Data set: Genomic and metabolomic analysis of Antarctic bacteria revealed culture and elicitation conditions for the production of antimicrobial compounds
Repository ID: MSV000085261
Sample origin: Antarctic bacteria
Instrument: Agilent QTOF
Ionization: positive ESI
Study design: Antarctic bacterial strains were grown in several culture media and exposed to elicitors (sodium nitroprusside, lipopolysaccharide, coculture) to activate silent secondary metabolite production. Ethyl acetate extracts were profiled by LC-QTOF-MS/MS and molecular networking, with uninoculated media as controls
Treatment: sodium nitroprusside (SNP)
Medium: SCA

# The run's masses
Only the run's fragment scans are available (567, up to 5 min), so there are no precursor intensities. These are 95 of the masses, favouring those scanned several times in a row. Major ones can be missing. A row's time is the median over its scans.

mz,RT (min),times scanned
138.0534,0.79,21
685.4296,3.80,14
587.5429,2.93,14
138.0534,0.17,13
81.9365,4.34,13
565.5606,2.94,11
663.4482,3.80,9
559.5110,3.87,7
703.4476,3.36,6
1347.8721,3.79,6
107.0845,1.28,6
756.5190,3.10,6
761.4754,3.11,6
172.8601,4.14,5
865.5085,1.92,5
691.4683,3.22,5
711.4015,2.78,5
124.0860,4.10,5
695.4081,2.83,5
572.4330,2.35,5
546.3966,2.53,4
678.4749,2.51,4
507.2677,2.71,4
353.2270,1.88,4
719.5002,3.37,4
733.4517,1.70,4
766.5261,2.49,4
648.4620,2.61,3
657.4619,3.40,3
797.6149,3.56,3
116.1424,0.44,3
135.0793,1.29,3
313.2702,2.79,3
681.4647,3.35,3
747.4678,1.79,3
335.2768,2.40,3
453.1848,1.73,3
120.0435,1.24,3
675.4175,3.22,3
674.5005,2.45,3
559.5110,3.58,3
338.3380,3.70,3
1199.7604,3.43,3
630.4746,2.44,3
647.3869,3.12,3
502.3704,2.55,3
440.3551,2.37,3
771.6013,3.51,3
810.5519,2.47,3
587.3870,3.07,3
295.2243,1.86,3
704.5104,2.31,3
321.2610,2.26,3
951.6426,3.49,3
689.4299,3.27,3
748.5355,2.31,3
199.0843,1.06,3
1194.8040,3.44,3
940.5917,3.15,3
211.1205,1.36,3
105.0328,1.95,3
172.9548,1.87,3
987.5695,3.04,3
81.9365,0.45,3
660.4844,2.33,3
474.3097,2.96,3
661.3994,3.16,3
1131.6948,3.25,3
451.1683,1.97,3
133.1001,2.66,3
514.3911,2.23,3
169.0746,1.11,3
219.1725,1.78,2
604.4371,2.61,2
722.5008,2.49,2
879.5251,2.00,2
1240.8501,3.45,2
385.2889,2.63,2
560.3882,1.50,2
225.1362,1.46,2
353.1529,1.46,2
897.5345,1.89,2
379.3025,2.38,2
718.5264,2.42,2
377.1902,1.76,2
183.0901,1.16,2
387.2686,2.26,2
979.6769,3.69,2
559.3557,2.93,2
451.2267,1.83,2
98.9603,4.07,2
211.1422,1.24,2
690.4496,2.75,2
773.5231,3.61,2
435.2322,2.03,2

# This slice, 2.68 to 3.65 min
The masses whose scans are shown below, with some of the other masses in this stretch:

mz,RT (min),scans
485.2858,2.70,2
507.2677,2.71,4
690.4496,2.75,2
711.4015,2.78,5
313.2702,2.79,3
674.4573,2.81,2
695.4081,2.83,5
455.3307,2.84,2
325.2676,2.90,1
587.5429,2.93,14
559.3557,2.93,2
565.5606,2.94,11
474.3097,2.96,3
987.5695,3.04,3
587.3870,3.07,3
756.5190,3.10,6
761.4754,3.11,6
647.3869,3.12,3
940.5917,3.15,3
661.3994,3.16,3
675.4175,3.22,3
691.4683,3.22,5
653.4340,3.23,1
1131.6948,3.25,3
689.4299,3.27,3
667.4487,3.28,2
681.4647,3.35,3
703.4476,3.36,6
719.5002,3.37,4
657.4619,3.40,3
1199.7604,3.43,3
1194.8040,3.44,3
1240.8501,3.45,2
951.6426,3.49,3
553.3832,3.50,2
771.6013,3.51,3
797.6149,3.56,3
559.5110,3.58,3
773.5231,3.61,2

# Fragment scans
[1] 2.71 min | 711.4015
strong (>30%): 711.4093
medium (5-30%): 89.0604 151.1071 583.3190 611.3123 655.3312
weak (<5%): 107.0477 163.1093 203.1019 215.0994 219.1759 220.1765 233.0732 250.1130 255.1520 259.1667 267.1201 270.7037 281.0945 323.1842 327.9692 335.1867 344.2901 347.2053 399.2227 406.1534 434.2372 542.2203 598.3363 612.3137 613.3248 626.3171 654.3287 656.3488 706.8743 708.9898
By mass alone: 89.0604 C4H9O2+.

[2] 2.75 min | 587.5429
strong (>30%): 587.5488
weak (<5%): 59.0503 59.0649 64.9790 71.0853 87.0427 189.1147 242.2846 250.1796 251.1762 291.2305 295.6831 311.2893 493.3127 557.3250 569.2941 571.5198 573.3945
Composition C36H72N2NaO2+; not identified further. This ion alone may not settle the call.

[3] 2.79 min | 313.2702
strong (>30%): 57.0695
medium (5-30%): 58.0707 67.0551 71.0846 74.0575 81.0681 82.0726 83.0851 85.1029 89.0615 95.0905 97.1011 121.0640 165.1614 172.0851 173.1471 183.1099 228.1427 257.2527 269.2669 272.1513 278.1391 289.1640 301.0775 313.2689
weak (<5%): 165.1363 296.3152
Tentative composition C19H37O3+. Estimated probability 0.68.
Peaks:
- 121.0640 = C8H9O+
- 97.1011 = C7H13+
- 83.0851 = C6H11+
- 81.0681 = C6H9+
- 71.0846 = C5H11+
- 67.0551 = C5H7+
- 57.0695 = C4H9+

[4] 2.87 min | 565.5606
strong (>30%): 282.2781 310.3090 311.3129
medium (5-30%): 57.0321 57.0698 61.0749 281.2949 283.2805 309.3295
Likely N-[2-(hexadecanoylamino)ethyl]octadecanamide, CCCCCCCCCCCCCCCCCC(=O)NCCNC(=O)CCCCCCCCCCCCCCC or a close isomer (C36H72N2O2, [M+H]+). Estimated probability 0.71.
Peaks:
- 310.3090 = C20H40NO+
- 282.2781 = C18H36NO+
- 281.2949 = C18H37N2+
- 61.0749 = C2H9N2+
- 57.0698 = C4H9+
- 57.0321 = C3H5O+

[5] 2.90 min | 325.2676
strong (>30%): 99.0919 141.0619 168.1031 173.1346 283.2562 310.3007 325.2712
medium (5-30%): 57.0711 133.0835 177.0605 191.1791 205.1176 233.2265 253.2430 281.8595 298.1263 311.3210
Mass differences fit C2H2O to 283.2562. By mass alone: 99.0919 C5H11N2+, 57.0711 C4H9+.

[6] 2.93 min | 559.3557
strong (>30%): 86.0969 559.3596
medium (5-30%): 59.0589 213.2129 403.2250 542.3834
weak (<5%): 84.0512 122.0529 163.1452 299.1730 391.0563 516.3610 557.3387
By mass alone: 86.0969 C5H12N+, 59.0589 C2H7N2+.

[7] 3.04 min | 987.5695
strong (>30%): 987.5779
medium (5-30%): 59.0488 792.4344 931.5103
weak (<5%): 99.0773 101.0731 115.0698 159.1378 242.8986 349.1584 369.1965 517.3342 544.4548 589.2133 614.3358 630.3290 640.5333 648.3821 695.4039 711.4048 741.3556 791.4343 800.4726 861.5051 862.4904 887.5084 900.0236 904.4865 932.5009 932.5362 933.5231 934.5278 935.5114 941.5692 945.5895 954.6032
Mass differences fit CH2O2 to 941.5692, C4H8 to 931.5103. By mass alone: 59.0488 C3H7O+.

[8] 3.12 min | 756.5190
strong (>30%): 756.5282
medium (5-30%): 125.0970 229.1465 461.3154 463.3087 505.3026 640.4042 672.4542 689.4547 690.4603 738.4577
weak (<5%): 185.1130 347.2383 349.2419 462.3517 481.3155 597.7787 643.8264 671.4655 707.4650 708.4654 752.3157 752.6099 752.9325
Ranked ion formulas (unconfirmed): C41H74NO11+, score 0.09. By mass alone: 125.0970 C8H13O+.

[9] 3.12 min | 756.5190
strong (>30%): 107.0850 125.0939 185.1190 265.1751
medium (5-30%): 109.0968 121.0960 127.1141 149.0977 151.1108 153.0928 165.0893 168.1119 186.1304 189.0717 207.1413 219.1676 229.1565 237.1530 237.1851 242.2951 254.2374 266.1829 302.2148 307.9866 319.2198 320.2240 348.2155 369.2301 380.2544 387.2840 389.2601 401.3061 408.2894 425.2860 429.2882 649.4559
Tentative composition C41H75NO9P+. This scan alone may not settle the call. Estimated probability 0.71.
Peaks:
- 649.4559 = C38H66O6P+
- 425.2860 = C24H41O6+
- 401.3061 = C26H41O3+
- 348.2155 = C20H30NO4+
- 237.1851 = C15H25O2+
- 229.1565 = C16H21O+
- 165.0893 = C10H13O2+
- 151.1108 = C10H15O+
- 107.0850 = C8H11+

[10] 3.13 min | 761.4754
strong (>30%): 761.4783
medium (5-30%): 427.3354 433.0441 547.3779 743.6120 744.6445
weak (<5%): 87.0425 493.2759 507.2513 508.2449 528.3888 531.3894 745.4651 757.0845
Composition C41H70NaO11+; not identified further. This ion alone may not settle the call.

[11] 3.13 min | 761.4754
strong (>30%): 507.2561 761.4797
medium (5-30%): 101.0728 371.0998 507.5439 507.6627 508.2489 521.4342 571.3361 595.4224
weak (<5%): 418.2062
Tentatively COCC1(O)OC(C2CC(C)C(C3(C)CCC(C4(C)CC(C)C5(OC(CC6CCC(C)C(C(C)C(=O)O)O6)CC(OC)C5C)O4)O3)O2)C(C)CC1C or a related isomer (C41H70O11, [M+Na]+). This ion alone may not settle the call. Estimated probability 0.51.
Peaks:
- 761.4797 = precursor
- 595.4224 = C34H59O8+

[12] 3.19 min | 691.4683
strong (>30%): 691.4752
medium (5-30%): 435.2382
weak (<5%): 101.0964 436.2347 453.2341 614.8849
Tentative composition C40H65O9+. What was isolated is the M+2 isotope of that ion. Estimated probability 0.55.

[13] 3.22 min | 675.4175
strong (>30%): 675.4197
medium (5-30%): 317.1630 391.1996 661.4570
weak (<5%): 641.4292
Tentative composition C40H60NaO7+. This scan alone may not settle the call.

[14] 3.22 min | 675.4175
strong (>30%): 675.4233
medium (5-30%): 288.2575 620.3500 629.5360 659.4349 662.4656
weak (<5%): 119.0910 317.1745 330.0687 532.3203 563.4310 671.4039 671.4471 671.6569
Tentative composition C40H60NaO7+. This scan alone may not settle the call.

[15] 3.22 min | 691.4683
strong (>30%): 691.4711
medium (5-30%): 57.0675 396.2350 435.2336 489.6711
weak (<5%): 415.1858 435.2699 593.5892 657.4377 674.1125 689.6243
Tentative composition C40H65O9+. What was isolated is the M+2 isotope of that ion.

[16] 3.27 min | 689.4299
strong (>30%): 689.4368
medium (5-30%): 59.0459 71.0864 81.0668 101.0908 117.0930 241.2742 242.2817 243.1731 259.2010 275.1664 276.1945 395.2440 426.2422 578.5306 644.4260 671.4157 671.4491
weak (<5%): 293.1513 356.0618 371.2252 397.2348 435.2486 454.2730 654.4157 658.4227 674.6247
Mass differences fit H2O to 671.4157. By mass alone: 71.0864 C5H11+.

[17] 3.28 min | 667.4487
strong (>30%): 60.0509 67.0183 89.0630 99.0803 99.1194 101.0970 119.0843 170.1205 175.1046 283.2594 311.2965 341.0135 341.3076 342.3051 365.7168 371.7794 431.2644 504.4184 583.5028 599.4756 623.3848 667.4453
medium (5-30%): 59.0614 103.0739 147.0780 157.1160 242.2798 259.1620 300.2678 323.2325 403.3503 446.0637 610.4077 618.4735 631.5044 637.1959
By mass alone: 101.0970 C6H13O+, 59.0614 C2H7N2+.

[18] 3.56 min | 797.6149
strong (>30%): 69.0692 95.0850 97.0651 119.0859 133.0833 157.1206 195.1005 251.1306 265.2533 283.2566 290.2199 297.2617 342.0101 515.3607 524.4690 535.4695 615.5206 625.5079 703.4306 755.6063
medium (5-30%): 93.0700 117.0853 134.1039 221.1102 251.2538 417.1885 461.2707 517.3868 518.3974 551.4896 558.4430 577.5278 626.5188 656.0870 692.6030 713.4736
Mass differences fit C2H2O to 755.6063. By mass alone: 119.0859 C9H11+, 93.0700 C7H9+, 69.0692 C5H9+.

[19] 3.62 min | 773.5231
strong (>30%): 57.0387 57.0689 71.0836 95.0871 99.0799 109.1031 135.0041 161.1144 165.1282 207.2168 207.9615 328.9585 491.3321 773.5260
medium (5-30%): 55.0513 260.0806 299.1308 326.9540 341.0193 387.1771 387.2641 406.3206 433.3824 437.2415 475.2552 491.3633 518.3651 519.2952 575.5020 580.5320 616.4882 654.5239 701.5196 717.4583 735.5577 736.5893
Mass differences fit C4H8 to 717.4583. By mass alone: 165.1282 C11H17O+, 57.0689 C4H9+.

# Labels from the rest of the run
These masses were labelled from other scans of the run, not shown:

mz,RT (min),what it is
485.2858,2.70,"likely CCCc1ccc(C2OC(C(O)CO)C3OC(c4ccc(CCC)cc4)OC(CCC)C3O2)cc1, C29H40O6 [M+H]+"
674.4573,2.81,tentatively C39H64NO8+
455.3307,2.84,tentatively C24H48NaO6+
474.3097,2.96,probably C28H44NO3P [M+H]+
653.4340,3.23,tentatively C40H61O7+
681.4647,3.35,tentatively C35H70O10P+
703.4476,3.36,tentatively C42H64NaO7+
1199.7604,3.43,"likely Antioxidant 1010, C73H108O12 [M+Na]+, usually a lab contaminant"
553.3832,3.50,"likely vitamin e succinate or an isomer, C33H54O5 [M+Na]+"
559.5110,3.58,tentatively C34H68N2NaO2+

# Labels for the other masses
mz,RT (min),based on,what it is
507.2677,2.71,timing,probably [M+Na]+ of the molecule that gives 485.2858 (C29H40O6)
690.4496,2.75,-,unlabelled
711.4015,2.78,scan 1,unlabelled
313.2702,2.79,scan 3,tentatively C19H37O3+
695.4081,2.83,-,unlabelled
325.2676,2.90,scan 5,unlabelled
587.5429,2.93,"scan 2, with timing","probably [M+Na]+ of the molecule that gives 565.5606 (likely N-[2-(hexadecanoylamino)ethyl]octadecanamide or an isomer), usually a lab contaminant"
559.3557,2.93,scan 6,unlabelled
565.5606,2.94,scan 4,"likely N-[2-(hexadecanoylamino)ethyl]octadecanamide or an isomer, C36H72N2O2 [M+H]+, usually a lab contaminant"
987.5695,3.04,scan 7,unlabelled
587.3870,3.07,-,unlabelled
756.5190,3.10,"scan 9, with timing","tentatively C41H75NO9P+, though it may just be [M+NH4]+ of the molecule that gives 761.4754 (C41H70O11)"
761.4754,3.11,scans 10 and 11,"tentatively COCC1(O)OC(C2CC(C)C(C3(C)CCC(C4(C)CC(C)C5(OC(CC6CCC(C)C(C(C)C(=O)O)O6)CC(OC)C5C)O4)O3)O2)C(C)CC1C or an isomer, C41H70O11 [M+Na]+"
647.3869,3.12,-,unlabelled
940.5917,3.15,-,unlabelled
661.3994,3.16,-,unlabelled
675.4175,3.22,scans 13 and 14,tentatively C40H60NaO7+
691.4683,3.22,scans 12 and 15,perhaps an isotope peak of C40H65O9+
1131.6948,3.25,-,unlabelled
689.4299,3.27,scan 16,unlabelled
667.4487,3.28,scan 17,unlabelled
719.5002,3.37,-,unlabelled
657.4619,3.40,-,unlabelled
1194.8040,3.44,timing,"probably [M+NH4]+ of the molecule that gives 1199.7604 (likely Antioxidant 1010), usually a lab contaminant"
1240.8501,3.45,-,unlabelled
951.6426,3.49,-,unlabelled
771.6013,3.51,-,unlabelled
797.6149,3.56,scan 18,unlabelled
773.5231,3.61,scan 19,unlabelled

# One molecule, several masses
- At 2.70 min, 2 masses probably come from one molecule, likely CCCc1ccc(C2OC(C(O)CO)C3OC(c4ccc(CCC)cc4)OC(CCC)C3O2)cc1 (C29H40O6): 485.2858 [M+H]+ and 507.2677 [M+Na]+.
- At 2.94 min, 2 masses probably come from one molecule, likely N-[2-(hexadecanoylamino)ethyl]octadecanamide or an isomer (C36H72N2O2), usually a lab contaminant: 565.5606 [M+H]+ and 587.5429 [M+Na]+.
- At 3.43 min, 2 masses probably come from one molecule, likely Antioxidant 1010 (C73H108O12), usually a lab contaminant: 1199.7604 [M+Na]+ and 1194.8040 [M+NH4]+.